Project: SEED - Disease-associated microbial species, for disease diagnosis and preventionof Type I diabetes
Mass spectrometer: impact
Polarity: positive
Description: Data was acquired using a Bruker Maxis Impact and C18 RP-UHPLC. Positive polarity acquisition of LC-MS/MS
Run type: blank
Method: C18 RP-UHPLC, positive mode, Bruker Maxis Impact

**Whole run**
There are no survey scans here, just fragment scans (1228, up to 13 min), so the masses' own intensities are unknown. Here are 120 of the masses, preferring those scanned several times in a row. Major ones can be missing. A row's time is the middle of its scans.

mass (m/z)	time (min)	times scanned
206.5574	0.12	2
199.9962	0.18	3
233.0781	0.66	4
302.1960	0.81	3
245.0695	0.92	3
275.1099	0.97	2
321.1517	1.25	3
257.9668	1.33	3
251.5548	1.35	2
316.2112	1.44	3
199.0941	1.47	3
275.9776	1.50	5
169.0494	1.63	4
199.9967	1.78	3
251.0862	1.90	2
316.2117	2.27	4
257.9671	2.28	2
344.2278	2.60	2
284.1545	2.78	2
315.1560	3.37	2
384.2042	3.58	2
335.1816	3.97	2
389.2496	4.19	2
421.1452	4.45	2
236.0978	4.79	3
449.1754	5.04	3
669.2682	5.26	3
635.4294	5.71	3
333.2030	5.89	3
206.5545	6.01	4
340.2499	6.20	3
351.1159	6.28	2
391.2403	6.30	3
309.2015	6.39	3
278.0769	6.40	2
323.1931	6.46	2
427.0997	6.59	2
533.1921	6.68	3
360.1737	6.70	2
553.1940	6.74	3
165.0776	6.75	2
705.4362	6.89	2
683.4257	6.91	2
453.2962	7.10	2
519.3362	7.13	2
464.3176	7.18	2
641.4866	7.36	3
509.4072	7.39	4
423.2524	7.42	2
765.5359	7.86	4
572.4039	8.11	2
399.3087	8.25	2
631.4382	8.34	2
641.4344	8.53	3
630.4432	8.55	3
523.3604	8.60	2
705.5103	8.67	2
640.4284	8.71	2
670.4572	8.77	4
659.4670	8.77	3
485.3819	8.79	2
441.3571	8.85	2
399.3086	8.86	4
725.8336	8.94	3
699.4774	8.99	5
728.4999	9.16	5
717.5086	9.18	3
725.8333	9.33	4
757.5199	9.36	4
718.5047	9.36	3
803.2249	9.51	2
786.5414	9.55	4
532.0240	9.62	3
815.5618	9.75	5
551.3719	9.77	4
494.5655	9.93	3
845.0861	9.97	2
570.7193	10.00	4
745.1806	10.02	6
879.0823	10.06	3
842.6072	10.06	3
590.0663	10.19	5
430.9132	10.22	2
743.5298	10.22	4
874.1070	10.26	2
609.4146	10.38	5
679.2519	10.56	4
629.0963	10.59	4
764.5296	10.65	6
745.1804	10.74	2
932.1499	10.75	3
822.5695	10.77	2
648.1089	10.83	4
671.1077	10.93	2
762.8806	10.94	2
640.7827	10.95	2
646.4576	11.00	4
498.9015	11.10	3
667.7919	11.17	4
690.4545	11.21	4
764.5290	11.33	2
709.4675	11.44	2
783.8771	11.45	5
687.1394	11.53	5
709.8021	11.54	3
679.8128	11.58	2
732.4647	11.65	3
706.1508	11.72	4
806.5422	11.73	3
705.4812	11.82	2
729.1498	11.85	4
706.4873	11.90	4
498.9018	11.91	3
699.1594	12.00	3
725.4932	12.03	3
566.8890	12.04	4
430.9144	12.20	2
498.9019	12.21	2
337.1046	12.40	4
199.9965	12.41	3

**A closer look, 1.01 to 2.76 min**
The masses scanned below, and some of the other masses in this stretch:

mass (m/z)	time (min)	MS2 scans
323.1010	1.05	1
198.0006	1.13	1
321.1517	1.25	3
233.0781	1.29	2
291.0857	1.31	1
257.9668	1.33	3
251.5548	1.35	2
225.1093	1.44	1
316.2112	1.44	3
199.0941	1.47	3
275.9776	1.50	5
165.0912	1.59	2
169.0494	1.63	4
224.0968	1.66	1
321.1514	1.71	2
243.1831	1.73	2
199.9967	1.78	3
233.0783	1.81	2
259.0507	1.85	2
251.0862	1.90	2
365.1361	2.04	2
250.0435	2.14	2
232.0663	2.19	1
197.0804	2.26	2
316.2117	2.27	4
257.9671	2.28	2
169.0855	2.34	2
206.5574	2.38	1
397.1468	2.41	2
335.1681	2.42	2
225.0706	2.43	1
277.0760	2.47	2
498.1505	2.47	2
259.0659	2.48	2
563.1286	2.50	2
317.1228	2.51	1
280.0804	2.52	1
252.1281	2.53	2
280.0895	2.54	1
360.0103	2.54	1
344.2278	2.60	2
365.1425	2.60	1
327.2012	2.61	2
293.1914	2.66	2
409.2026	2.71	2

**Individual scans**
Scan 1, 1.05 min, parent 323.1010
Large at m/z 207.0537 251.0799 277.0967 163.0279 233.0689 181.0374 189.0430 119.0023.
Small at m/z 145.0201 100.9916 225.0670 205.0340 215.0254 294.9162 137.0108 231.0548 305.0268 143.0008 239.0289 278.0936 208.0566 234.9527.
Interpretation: Reads as metal adduct ion.

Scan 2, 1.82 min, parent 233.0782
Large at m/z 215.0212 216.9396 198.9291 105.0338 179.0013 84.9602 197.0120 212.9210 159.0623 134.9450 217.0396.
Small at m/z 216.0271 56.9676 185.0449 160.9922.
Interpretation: The ion is C11H14NaO4+. This ion alone may not settle the call. Some main peaks are unassigned, so the spectrum may be mixed.

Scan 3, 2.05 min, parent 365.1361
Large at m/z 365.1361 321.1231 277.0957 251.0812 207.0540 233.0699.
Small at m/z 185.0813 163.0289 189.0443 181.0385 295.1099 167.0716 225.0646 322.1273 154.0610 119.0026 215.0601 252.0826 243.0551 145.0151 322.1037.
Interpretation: Reads as metal adduct ion.

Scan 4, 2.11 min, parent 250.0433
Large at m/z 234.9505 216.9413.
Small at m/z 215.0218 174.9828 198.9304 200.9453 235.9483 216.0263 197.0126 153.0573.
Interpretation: Reads as inorganic or metal-containing ion.

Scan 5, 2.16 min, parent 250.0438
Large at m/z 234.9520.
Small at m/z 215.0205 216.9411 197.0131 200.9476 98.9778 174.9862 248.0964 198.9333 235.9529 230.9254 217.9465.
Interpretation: Reads as inorganic or metal-containing ion.

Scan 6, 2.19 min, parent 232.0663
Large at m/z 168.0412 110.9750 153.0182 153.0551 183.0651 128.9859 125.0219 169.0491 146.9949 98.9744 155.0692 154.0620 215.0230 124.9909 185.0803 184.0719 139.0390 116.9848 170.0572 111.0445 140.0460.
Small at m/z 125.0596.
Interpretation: Candidate ion formulas, none certain: C9H14NO4S+, score 0.13. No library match.

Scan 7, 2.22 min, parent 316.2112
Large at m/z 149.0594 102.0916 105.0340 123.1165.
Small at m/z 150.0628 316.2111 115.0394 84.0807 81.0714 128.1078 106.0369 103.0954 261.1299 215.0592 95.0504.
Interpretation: Tentative composition C16H30NO5+. This scan alone may not settle the call.
Fragment ions: m/z 316.2111 C16H30NO5+ precursor; m/z 149.0594 C9H9O2+; m/z 123.1165 C9H15+; m/z 115.0394 C5H7O3+; m/z 105.0340 C7H5O+; m/z 102.0916 C5H12NO+; m/z 84.0807 C5H10N+

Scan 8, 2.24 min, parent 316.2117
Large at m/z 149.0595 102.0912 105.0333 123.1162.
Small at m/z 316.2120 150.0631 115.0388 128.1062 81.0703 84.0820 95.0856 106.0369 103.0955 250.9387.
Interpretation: Ion C16H30NO5+, likely [M+H]+ of C16H29NO5; structure open. Likely class: Fatty Acyls.
Structure candidates for C16H29NO5 [M+H]+, most likely first: COC(=O)CCC(=O)OCCN1C(C)(C)CC(O)CC1(C)C (0.21); COC(=O)CCC(=O)OC1CC(C)(C)N(CCO)C(C)(C)C1 (in silico) (0.06); other (0.73)
Fragment ions: m/z 316.2120 C16H30NO5+ precursor; m/z 149.0595 C9H9O2+; m/z 128.1062 C7H14NO+; m/z 123.1162 C9H15+; m/z 115.0388 C5H7O3+; m/z 105.0333 C7H5O+; m/z 102.0912 C5H12NO+; m/z 84.0820 C5H10N+; m/z 81.0703 C6H9+

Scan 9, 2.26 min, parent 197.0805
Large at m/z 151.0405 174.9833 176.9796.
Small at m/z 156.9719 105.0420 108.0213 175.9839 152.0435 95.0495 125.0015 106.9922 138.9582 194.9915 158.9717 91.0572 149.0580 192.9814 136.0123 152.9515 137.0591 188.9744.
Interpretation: Tentative composition C10H13O4+. Some main peaks are unassigned, so the spectrum may be mixed.

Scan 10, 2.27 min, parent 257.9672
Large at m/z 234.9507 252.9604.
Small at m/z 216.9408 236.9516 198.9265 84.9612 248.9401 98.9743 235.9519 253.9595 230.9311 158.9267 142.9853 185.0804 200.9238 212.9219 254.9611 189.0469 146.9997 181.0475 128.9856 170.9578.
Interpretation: Reads as inorganic or metal-containing ion.

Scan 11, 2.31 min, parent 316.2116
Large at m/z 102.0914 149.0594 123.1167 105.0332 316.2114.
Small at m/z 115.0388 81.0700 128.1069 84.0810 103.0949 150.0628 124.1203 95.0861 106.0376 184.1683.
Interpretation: Ion C16H30NO5+, likely [M+H]+ of C16H29NO5; structure open.
Structure candidates for C16H29NO5 [M+H]+, most likely first: COC(=O)CCC(=O)OCCN1C(C)(C)CC(O)CC1(C)C (0.21); COC(=O)CCC(=O)OC1CC(C)(C)N(CCO)C(C)(C)C1 (in silico) (0.06); other (0.73)
Fragment ions: m/z 316.2114 C16H30NO5+ precursor; m/z 149.0594 C9H9O2+; m/z 128.1069 C7H14NO+; m/z 123.1167 C9H15+; m/z 115.0388 C5H7O3+; m/z 105.0332 C7H5O+; m/z 102.0914 C5H12NO+; m/z 84.0810 C5H10N+; m/z 81.0700 C6H9+

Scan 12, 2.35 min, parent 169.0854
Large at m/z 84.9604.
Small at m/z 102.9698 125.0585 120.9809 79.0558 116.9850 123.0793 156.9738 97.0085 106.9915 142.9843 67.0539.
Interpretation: Tentative composition C9H13O3+. Some main peaks are unassigned, so the spectrum may be mixed.

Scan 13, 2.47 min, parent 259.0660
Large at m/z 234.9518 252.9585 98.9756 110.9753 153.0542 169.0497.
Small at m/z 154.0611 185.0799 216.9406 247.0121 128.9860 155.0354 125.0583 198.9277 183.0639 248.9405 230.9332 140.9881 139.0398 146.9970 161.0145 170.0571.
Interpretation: Probably not a sample metabolite as such: calcium adduct ion, CaC8H17N3O2S+.

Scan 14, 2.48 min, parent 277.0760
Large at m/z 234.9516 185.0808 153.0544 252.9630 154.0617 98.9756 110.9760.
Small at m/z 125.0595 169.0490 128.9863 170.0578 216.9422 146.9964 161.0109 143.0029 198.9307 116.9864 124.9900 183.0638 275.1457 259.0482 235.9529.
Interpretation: Ion C12H13N4O2S+, likely [M+H]+ of C12H12N4O2S; structure open. Likely class: Benzene and substituted derivatives. This scan alone may not settle the call.
Fragment ions: m/z 185.0808 C10H9N4+; m/z 154.0617 C6H8N3O2+; m/z 125.0595 C7H9O2+

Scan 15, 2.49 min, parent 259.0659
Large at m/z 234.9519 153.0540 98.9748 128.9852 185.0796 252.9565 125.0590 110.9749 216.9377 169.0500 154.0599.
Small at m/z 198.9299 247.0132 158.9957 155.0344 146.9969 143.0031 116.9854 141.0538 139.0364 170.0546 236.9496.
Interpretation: Comes out with scan 14, and together they fit one molecule, C12H12N4O2S, as [M+H]+ there and [M+H-H2O]+ here. From this scan alone: Probably not a sample metabolite as such: calcium adduct ion, CaC8H17N3O2S+.

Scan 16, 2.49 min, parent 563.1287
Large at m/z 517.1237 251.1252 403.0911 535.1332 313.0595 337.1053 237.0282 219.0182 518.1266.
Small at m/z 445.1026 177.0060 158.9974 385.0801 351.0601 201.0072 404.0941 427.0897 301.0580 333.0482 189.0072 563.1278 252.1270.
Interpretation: Losses from the precursor: CO to 535.1332, CH2O2 to 517.1237. Candidate ion formulas, none certain: C28H23N2O11+, score 0.17. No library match.

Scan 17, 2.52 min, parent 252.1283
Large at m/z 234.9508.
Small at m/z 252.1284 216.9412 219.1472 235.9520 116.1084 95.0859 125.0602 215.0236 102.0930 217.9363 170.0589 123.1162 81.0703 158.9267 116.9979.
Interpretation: Reads as inorganic or metal-containing ion.

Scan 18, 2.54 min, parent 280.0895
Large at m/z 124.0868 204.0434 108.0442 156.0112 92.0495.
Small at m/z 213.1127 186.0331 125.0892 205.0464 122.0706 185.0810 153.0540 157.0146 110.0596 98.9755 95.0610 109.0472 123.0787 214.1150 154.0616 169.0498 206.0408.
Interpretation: Reads as metal adduct ion.

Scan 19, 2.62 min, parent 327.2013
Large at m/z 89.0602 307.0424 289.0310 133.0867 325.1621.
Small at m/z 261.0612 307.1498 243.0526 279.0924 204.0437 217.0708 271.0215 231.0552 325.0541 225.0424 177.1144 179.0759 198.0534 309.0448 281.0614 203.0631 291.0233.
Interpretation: Likely heptaethylene glycol, OCCOCCOCCOCCOCCOCCOCCO (C14H30O8, [M+H]+). Some main peaks are unassigned, so the spectrum may be mixed.

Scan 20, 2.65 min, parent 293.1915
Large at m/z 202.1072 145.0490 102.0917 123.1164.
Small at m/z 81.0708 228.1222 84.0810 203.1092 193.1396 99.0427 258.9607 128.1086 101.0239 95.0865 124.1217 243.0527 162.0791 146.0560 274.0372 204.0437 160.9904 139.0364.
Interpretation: Fragments with one fitting formula: 95.0865 C7H11+, 84.0810 C5H10N+, 81.0708 C6H9+. Formula: undetermined. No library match.

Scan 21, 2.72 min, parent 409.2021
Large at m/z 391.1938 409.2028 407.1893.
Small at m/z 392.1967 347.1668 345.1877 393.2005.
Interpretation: Losses from the precursor: H2O to 391.1938. Candidate ion formulas, none certain: C25H29O5+, score 0.87. If C25H29O5+: fragment formulas: 391.1938 C25H27O4+, 347.1668 C23H23O3+. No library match.

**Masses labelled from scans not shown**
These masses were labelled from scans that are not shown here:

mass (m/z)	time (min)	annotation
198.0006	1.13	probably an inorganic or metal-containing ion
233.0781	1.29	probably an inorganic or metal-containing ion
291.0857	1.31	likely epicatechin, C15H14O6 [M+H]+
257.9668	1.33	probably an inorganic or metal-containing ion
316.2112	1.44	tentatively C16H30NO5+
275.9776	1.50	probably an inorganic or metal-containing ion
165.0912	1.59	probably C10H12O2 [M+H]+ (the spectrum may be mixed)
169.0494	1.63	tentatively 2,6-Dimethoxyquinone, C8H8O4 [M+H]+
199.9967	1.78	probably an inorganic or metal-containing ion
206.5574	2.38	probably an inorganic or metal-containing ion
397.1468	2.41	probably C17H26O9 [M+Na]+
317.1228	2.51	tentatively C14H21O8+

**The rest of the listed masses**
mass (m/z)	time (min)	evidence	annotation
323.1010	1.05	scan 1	probably a metal adduct ion
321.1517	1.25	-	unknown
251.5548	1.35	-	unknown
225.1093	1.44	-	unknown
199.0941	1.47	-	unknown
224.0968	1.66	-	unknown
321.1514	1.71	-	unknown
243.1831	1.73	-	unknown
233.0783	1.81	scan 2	probably C11H14NaO4+ (the spectrum may be mixed)
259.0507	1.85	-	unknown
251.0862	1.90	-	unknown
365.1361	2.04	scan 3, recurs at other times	probably a metal adduct ion (perhaps background, or a peak's tail)
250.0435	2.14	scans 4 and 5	probably an inorganic or metal-containing ion
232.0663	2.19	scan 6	unknown
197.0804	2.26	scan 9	tentatively C10H13O4+ (the spectrum may be mixed)
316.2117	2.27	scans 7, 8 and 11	probably C16H29NO5 [M+H]+
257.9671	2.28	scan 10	probably an inorganic or metal-containing ion
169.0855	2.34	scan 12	tentatively C9H13O3+ (the spectrum may be mixed)
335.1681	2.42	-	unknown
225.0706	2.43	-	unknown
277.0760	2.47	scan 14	probably C12H12N4O2S [M+H]+
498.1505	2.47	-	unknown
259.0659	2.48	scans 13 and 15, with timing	probably [M+H-H2O]+ of the molecule that gives 277.0760 (C12H12N4O2S)
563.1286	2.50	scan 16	unknown
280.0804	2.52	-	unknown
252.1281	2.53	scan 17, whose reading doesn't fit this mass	unknown
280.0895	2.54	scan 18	probably a metal adduct ion
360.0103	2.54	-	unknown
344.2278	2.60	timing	probably [M+NH4]+ of the molecule that gives 327.2012 (likely heptaethylene glycol), usually a lab contaminant
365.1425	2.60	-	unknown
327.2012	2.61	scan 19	likely heptaethylene glycol, C14H30O8 [M+H]+ (the spectrum may be mixed), usually a lab contaminant
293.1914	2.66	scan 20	unknown
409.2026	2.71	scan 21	unknown

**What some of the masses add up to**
- At 2.47 min, 2 masses probably come from one molecule, C12H12N4O2S: 277.0760 [M+H]+ and 259.0659 [M+H-H2O]+.
- At 2.61 min, 2 masses probably come from one molecule, likely heptaethylene glycol (C14H30O8), usually a lab contaminant: 327.2012 [M+H]+ and 344.2278 [M+NH4]+.